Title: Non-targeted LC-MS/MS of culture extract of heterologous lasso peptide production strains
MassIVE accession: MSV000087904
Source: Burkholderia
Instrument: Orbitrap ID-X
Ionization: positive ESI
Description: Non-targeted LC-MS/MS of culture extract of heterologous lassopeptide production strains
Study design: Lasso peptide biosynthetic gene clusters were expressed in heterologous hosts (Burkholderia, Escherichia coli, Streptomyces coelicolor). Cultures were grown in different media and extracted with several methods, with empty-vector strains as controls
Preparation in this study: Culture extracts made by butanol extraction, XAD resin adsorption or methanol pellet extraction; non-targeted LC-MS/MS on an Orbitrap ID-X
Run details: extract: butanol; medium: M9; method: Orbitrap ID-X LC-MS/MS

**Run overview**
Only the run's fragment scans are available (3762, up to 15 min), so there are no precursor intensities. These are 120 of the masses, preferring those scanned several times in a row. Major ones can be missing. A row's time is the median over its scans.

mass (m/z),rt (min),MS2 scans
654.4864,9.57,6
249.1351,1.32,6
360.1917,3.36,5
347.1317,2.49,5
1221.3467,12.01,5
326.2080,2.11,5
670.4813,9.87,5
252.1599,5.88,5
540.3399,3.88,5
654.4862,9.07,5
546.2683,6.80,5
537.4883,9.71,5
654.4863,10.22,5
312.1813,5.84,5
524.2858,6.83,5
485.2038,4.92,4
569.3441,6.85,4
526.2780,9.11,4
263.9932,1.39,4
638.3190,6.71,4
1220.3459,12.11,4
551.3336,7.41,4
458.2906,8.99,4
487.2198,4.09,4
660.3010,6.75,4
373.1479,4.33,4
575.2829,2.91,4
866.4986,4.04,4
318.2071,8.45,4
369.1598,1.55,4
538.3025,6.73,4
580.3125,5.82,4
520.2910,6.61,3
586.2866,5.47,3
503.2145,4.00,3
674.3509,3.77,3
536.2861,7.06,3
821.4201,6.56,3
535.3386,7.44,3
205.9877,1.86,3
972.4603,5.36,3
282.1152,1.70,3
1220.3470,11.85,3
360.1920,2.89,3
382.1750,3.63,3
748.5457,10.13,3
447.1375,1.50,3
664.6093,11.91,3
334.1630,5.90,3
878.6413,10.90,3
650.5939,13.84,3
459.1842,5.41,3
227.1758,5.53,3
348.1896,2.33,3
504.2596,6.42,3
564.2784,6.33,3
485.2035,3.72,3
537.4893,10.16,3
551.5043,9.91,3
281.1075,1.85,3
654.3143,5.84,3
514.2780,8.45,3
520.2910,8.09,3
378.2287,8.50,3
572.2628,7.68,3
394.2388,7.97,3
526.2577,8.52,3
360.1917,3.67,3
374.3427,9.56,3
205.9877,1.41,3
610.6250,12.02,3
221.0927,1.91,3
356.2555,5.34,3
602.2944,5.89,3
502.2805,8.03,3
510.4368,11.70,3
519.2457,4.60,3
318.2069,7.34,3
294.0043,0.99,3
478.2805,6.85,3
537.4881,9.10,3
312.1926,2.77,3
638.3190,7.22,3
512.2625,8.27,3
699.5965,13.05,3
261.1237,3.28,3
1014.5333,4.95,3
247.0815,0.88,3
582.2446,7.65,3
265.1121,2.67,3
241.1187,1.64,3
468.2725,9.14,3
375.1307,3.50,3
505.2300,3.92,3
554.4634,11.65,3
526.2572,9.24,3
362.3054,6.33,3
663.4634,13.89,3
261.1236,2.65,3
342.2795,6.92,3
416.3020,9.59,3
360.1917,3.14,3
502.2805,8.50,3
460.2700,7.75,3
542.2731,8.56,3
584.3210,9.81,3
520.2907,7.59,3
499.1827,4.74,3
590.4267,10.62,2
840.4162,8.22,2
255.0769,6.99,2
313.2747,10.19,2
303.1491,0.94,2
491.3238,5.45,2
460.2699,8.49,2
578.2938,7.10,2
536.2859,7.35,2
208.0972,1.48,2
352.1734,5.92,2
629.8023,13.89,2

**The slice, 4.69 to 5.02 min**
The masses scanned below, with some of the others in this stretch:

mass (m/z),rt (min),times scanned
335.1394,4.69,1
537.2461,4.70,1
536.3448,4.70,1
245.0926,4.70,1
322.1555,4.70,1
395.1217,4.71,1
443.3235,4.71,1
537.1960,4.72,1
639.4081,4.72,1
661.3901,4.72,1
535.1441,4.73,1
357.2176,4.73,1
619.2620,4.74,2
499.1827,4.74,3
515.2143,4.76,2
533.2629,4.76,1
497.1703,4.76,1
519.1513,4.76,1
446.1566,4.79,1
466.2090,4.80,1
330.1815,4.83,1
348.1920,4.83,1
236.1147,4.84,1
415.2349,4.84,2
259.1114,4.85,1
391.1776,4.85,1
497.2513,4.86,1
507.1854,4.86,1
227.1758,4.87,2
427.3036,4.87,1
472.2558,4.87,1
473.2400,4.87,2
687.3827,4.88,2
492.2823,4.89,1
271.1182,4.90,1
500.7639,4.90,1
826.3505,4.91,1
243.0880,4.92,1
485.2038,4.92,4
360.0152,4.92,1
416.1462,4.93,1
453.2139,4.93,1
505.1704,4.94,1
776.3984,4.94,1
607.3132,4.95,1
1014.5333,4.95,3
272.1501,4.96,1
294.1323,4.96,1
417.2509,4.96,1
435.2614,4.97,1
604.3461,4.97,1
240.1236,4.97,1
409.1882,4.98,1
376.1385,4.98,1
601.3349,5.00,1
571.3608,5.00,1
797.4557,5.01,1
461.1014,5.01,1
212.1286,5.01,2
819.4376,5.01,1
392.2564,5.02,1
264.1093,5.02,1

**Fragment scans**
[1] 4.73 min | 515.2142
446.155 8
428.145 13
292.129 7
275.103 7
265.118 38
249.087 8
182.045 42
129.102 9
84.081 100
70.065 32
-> Fragments with one fitting formula: 129.102 C6H13N2O+, 84.081 C5H10N+, 70.065 C4H8N+. Ranked ion formulas (unconfirmed): C25H31N4O8+ 0.23.

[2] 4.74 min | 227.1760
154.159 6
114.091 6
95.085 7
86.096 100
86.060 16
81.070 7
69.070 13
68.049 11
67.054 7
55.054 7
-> Likely formula C12H22N2O2 ([M+H]+, ion C12H23N2O2+).
Chance of each structure for C12H22N2O2 [M+H]+: Cyclo(L-leucyl-leucyl), CC(C)CC1NC(=O)C(CC(C)C)NC1=O 29% | Cyclo-(Leu-Ile), CCC(C)C1N=C(O)C(CC(C)C)N=C1O 4% | none of these 67%

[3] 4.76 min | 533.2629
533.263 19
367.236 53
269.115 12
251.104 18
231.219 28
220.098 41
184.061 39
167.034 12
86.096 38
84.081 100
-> Fragments with one fitting formula: 86.096 C5H12N+, 84.081 C5H10N+. Ranked ion formulas (unconfirmed): C29H38N2NaO6+ 0.18.

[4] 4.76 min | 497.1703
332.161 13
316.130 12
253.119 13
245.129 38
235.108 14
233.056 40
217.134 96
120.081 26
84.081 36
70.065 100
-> Fragments with one fitting formula: 120.081 C8H10N+, 84.081 C5H10N+, 70.065 C4H8N+.

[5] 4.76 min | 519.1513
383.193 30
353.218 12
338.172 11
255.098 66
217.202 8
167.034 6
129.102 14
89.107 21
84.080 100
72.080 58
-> Fragments with one fitting formula: 129.102 C6H13N2O+, 89.107 C4H13N2+, 84.080 C5H10N+, 72.080 C4H10N+.

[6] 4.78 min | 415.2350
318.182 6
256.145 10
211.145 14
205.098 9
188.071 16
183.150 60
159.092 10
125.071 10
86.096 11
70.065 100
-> Likely formula C22H30N4O4 ([M+H]+, ion C22H31N4O4+).
Chance of each structure for C22H30N4O4 [M+H]+: CC(C)CC(NC(=O)C1CCCN1)C(=O)NC(Cc1c[nH]c2ccccc12)C(=O)O 23% | CCC(C)C(NC(=O)C1CCCN1)C(=O)NC(Cc1c[nH]c2ccccc12)C(=O)O 10% | none of these 67%

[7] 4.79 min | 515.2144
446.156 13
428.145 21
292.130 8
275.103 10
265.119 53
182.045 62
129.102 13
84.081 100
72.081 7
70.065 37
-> Fragments with one fitting formula: 129.102 C6H13N2O+, 84.081 C5H10N+, 72.081 C4H10N+, 70.065 C4H8N+. Ranked ion formulas (unconfirmed): C25H31N4O8+ 0.24.

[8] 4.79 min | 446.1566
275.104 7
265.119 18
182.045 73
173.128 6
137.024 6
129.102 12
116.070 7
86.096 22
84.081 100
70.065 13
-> Fragments with one fitting formula: 129.102 C6H13N2O+, 116.070 C5H10NO2+, 86.096 C5H12N+, 84.081 C5H10N+, 70.065 C4H8N+. Ranked ion formulas (unconfirmed): C21H24N3O8+ 0.84. If right, neutral C21H23N3O8, [M+H]+.

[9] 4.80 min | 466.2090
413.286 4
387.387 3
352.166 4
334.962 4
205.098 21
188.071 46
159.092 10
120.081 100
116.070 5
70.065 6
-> Likely formula C24H27N5O5 ([M+H]+, ion C24H28N5O5+).
Chance of each structure for C24H27N5O5 [M+H]+: NC(=O)CC(NC(=O)C(N)Cc1ccccc1)C(=O)NC(Cc1c[nH]c2ccccc12)C(=O)O 15% | NC(Cc1ccccc1)C(=O)NCC(=O)NCC(=O)NC(Cc1c[nH]c2ccccc12)C(=O)O (in silico) 12% | NC(=O)CC(N)C(=O)NC(Cc1ccccc1)C(=O)NC(Cc1c[nH]c2ccccc12)C(=O)O 6% | none of these 67%

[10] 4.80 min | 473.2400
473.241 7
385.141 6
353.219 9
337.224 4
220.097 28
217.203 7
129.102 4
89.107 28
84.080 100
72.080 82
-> Likely formula C24H32N4O6 ([M+H]+, ion C24H33N4O6+). Likely class: Benzene and substituted derivatives.
Chance of each structure for C24H32N4O6 [M+H]+: NCCCCNC(=O)C(CCCCNC(=O)c1ccccc1O)NC(=O)c1cccc(O)c1O (in silico) 16% | NCCCCNC(=O)C(CCCCNC(=O)c1cccc(O)c1O)NC(=O)c1ccccc1O (in silico) 5% | none of these 79%

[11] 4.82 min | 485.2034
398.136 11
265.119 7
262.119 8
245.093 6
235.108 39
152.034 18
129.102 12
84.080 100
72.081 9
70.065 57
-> Ion formula probably C24H29N4O7+.

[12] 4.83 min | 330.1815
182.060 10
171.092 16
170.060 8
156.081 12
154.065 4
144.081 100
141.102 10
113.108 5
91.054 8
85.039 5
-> Likely formula C18H23N3O3 ([M+H]+, ion C18H24N3O3+). Likely class: Carboxylic acids and derivatives.
Chance of each structure for C18H23N3O3 [M+H]+: CC(C)CC(NC(=O)C1Cc2c([nH]c3ccccc23)CN1)C(=O)O (in silico) 10% | CCC(C)C(NC(=O)C1Cc2c([nH]c3ccccc23)CN1)C(=O)O (in silico) 3% | none of these 87%

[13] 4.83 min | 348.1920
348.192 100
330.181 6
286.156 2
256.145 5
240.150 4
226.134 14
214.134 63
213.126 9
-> Ion formula probably C18H26N3O4+. Another ion of the same compound would help confirm this.

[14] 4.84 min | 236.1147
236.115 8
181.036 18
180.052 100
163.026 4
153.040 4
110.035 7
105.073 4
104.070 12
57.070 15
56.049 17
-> The ion is C10H14N5O2+.

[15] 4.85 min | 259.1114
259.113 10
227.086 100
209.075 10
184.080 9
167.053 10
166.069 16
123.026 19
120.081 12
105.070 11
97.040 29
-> Level 3: C11H18N2O3S | [M+H]+ | COC(=O)CCCCC1SCC2NC(=O)NC21 or isomer

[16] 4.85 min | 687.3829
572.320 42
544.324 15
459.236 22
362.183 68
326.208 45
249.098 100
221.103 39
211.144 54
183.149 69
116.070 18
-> Likely formula C33H50N8O8 ([M+H]+, ion C33H51N8O8+). Likely class: Polypeptides.
Chance of each structure for C33H50N8O8 [M+H]+: CC(C)CC(NC(=O)C1CCCN1C(=O)C(CC(C)C)NC(=O)C(Cc1cnc[nH]1)NC(=O)C1CCC(=O)N1)C(=O)N1CCCC1C(=O)O (in silico) 7% | CCC(C)C(NC(=O)C1CCCN1C(=O)C(CC(C)C)NC(=O)C(Cc1cnc[nH]1)NC(=O)C1CCC(=O)N1)C(=O)N1CCCC1C(=O)O (in silico) 5% | none of these 88%

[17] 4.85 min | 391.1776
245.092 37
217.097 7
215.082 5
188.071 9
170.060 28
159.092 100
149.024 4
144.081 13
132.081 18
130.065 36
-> Neutral formula C22H22N4O3 ([M+H]+); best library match H-trp-trp-oh, SMILES NC(Cc1c[nH]c2ccccc12)C(=O)NC(Cc1c[nH]c2ccccc12)C(=O)O. Stereochemistry is not determined.

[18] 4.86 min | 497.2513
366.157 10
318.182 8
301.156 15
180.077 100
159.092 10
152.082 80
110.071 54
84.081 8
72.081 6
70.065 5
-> Likely formula C25H32N6O5 ([M+H]+, ion C25H33N6O5+).

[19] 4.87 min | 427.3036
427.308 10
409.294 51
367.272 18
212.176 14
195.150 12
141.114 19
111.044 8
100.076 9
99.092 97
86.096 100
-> leupeptin, C20H38N6O4, [M+H]+, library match (level 2). SMILES CC(=O)NC(CC(C)C)C(=O)NC(CC(C)C)C(=O)NC(C=O)CCCN=C(N)N Isomers are not excluded. (Organic acids and derivatives > Carboxylic acids and derivatives)

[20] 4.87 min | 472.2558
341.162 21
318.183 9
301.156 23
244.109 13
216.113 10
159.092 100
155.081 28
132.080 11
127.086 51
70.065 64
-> [M+H]+ of C24H33N5O5; a weak lead is CC(C)CC(NC(=O)C(Cc1c[nH]c2ccccc12)NC(=O)C1CCCN1C(=O)CN)C(=O)O or something close to it. Likely class: Polypeptides.
Chance of each structure for C24H33N5O5 [M+H]+: CC(C)CC(NC(=O)C(Cc1c[nH]c2ccccc12)NC(=O)C1CCCN1C(=O)CN)C(=O)O 6% | CCC(C)C(NC(=O)C(Cc1c[nH]c2ccccc12)NC(=O)C1CCCN1C(=O)CN)C(=O)O (in silico) 4% | none of these 90%

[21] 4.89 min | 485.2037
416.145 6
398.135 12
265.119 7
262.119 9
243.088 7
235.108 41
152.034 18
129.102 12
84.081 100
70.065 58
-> Ion formula probably C24H29N4O7+.

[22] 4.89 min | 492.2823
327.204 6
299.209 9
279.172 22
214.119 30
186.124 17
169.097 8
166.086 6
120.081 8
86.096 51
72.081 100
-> Likely formula C24H37N5O6 ([M+H]+, ion C24H38N5O6+).

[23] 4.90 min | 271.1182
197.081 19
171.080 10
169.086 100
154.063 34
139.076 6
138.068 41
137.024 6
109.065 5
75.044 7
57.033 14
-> Tentatively [2-(3,4,5-trimethoxyphenyl)-1,3-dioxolan-4-yl]methanol, COc1cc(C2OCC(CO)O2)cc(OC)c1OC (C13H18O6, [M+H]+).
Chance of each structure for C13H18O6 [M+H]+: [2-(3,4,5-trimethoxyphenyl)-1,3-dioxolan-4-yl]methanol, COc1cc(C2OCC(CO)O2)cc(OC)c1OC 55% | none of these 45%

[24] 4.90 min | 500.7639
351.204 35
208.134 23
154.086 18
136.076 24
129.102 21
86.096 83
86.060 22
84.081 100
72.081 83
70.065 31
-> Fragments with one fitting formula: 136.076 C8H10NO+, 86.096 C5H12N+, 84.081 C5H10N+, 72.081 C4H10N+, 70.065 C4H8N+.

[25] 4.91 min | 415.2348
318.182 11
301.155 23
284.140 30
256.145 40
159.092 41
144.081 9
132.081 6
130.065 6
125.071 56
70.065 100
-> [M+H]+ of C22H30N4O4; a weak lead is CCC(C)C(NC(=O)C(Cc1c[nH]c2ccccc12)NC(=O)C1CCCN1)C(=O)O or something close to it. Likely class: Carboxylic acids and derivatives.
Chance of each structure for C22H30N4O4 [M+H]+: CCC(C)C(NC(=O)C(Cc1c[nH]c2ccccc12)NC(=O)C1CCCN1)C(=O)O 24% | CC(C)CC(NC(=O)C(Cc1c[nH]c2ccccc12)NC(=O)C1CCCN1)C(=O)O 12% | none of these 64%

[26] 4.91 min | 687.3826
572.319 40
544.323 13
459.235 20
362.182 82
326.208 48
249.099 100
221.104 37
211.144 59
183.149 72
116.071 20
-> Likely formula C33H50N8O8 ([M+H]+, ion C33H51N8O8+).
Chance of each structure for C33H50N8O8 [M+H]+: CC(C)CC(NC(=O)C1CCCN1C(=O)C(CC(C)C)NC(=O)C(Cc1cnc[nH]1)NC(=O)C1CCC(=O)N1)C(=O)N1CCCC1C(=O)O (in silico) 7% | CCC(C)C(NC(=O)C1CCCN1C(=O)C(CC(C)C)NC(=O)C(Cc1cnc[nH]1)NC(=O)C1CCC(=O)N1)C(=O)N1CCCC1C(=O)O (in silico) 5% | none of these 88%

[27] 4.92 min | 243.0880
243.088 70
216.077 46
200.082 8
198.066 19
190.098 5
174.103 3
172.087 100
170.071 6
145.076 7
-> lumichrome, C12H10N4O2, [M+H]+, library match (level 2). SMILES n1c(O)nc(O)c2nc3cc(C)c(C)cc3nc12

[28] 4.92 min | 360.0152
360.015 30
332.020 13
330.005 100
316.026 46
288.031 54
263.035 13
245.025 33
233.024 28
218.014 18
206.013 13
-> Precursor loses CO to 332.020, CH2O to 330.005, CO2 to 316.026. Ranked ion formulas (unconfirmed): C13H12Cl2N3O5+ 0.35.

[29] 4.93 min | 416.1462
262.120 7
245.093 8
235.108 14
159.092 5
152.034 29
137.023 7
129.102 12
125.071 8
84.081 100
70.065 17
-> Fragments with one fitting formula: 159.092 C10H11N2+, 129.102 C6H13N2O+, 125.071 C6H9N2O+, 84.081 C5H10N+, 70.065 C4H8N+.

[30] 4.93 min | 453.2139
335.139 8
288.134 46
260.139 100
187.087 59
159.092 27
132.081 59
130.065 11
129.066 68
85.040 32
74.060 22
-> [M+H]+ of C24H28N4O5; a weak lead is CC(O)C(N)C(=O)NC(Cc1c[nH]c2ccccc12)C(=O)NC(Cc1ccccc1)C(=O)O or something close to it.
Chance of each structure for C24H28N4O5 [M+H]+: CC(O)C(N)C(=O)NC(Cc1c[nH]c2ccccc12)C(=O)NC(Cc1ccccc1)C(=O)O 37% | none of these 63%

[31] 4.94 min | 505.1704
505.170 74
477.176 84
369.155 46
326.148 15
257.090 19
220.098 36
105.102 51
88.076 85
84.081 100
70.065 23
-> Fragments with one fitting formula: 105.102 C4H13N2O+, 88.076 C4H10NO+, 84.081 C5H10N+, 70.065 C4H8N+.

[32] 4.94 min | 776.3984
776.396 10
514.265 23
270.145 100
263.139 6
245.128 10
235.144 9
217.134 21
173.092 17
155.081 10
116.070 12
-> [M+H]+ of C40H53N7O9; a weak lead is CC(C)C(N)C(=O)NC(Cc1ccc(O)cc1)C(=O)N1CCCC1C(=O)NC(Cc1ccccc1)C(=O)N1CCCC1C(=O)NCC(=O)N1CCCC1C(=O)O or something close to it. Likely class: Carboxylic acids and derivatives.
Chance of each structure for C40H53N7O9 [M+H]+: CC(C)C(N)C(=O)NC(Cc1ccc(O)cc1)C(=O)N1CCCC1C(=O)NC(Cc1ccccc1)C(=O)N1CCCC1C(=O)NCC(=O)N1CCCC1C(=O)O 10% | CC(C)C(NC(=O)C(N)Cc1ccc(O)cc1)C(=O)N1CCCC1C(=O)NC(Cc1ccccc1)C(=O)N1CCCC1C(=O)NCC(=O)N1CCCC1C(=O)O (in silico) 3% | none of these 87%

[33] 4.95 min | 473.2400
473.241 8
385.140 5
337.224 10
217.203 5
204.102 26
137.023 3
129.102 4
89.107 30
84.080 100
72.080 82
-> Likely formula C24H32N4O6 ([M+H]+, ion C24H33N4O6+). Likely class: Benzene and substituted derivatives.
Chance of each structure for C24H32N4O6 [M+H]+: NCCCCNC(=O)C(CCCCNC(=O)c1ccccc1O)NC(=O)c1cccc(O)c1O (in silico) 16% | NCCCCNC(=O)C(CCCCNC(=O)c1cccc(O)c1O)NC(=O)c1ccccc1O (in silico) 5% | none of these 79%

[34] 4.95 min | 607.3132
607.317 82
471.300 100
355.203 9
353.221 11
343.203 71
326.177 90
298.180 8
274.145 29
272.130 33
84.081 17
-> Fragments with one fitting formula: 84.081 C5H10N+.

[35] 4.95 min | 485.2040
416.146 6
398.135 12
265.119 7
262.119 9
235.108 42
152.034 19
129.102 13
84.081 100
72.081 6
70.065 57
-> Ion formula probably C24H29N4O7+.

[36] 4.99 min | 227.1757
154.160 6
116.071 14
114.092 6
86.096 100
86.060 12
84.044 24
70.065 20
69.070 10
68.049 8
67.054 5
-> Likely formula C12H22N2O2 ([M+H]+, ion C12H23N2O2+).
Chance of each structure for C12H22N2O2 [M+H]+: Cyclo(L-leucyl-leucyl), CC(C)CC1NC(=O)C(CC(C)C)NC1=O 31% | Cyclo-(Leu-Ile), CCC(C)C1N=C(O)C(CC(C)C)N=C1O 14% | cyclo(L-isoleucyl-isoleucyl), CCC(C)C1NC(=O)C(C(C)CC)NC1=O 4% | none of these 51%

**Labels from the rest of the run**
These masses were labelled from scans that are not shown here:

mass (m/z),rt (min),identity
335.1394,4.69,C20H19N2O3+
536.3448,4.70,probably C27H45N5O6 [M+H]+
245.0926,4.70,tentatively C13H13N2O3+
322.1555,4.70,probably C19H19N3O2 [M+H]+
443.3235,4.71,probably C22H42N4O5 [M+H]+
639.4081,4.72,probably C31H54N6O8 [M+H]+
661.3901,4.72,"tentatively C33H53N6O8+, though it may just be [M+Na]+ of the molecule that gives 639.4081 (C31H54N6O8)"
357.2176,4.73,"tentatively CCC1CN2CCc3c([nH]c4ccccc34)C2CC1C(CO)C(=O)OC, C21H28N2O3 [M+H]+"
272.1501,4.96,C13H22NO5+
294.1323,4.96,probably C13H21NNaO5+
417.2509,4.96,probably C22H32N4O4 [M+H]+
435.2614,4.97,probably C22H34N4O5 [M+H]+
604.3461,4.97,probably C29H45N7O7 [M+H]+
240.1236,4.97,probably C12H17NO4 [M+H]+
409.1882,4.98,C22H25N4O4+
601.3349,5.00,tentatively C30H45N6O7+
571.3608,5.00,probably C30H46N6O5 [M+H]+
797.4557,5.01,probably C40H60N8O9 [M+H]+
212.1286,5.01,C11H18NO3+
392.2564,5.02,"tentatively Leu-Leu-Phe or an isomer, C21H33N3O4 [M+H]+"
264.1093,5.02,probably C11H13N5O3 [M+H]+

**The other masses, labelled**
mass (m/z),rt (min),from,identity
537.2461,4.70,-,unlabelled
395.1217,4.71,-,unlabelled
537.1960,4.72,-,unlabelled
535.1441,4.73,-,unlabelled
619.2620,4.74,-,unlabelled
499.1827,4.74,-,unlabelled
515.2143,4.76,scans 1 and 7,unlabelled
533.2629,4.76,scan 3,unlabelled
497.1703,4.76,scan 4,unlabelled
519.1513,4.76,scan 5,unlabelled
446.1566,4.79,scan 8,unlabelled
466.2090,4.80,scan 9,probably C24H27N5O5 [M+H]+
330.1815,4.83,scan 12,probably C18H23N3O3 [M+H]+
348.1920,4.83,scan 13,tentatively C18H26N3O4+
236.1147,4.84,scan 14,C10H14N5O2+
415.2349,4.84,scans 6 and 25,"tentatively CCC(C)C(NC(=O)C(Cc1c[nH]c2ccccc12)NC(=O)C1CCCN1)C(=O)O or an isomer, C22H30N4O4 [M+H]+"
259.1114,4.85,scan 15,"tentatively COC(=O)CCCCC1SCC2NC(=O)NC21 or an isomer, C11H18N2O3S [M+H]+"
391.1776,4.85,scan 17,"putatively H-trp-trp-oh, C22H22N4O3 [M+H]+"
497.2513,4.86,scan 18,probably C25H32N6O5 [M+H]+
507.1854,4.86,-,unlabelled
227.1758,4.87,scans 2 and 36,probably C12H22N2O2 [M+H]+
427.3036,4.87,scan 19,"putatively leupeptin or an isomer, C20H38N6O4 [M+H]+"
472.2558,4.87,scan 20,"tentatively CC(C)CC(NC(=O)C(Cc1c[nH]c2ccccc12)NC(=O)C1CCCN1C(=O)CN)C(=O)O or an isomer, C24H33N5O5 [M+H]+"
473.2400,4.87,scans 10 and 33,probably C24H32N4O6 [M+H]+
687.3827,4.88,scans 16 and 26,probably C33H50N8O8 [M+H]+
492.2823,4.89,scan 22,probably C24H37N5O6 [M+H]+
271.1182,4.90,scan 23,"tentatively [2-(3,4,5-trimethoxyphenyl)-1,3-dioxolan-4-yl]methanol, C13H18O6 [M+H]+"
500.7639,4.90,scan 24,unlabelled
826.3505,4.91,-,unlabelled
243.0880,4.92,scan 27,"putatively lumichrome, C12H10N4O2 [M+H]+"
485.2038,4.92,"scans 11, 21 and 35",tentatively C24H29N4O7+
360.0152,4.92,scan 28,unlabelled
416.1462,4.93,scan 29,unlabelled
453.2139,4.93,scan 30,"tentatively CC(O)C(N)C(=O)NC(Cc1c[nH]c2ccccc12)C(=O)NC(Cc1ccccc1)C(=O)O or an isomer, C24H28N4O5 [M+H]+"
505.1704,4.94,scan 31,unlabelled
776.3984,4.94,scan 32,"tentatively CC(C)C(N)C(=O)NC(Cc1ccc(O)cc1)C(=O)N1CCCC1C(=O)NC(Cc1ccccc1)C(=O)N1CCCC1C(=O)NCC(=O)N1CCCC1C(=O)O or an isomer, C40H53N7O9 [M+H]+"
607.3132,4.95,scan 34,unlabelled
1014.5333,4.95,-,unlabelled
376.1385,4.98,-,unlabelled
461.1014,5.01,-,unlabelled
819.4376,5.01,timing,probably [M+Na]+ of the molecule that gives 797.4557 (C40H60N8O9)

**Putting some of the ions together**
- At 5.01 min, 2 masses probably come from one molecule, C40H60N8O9: 797.4557 [M+H]+ and 819.4376 [M+Na]+.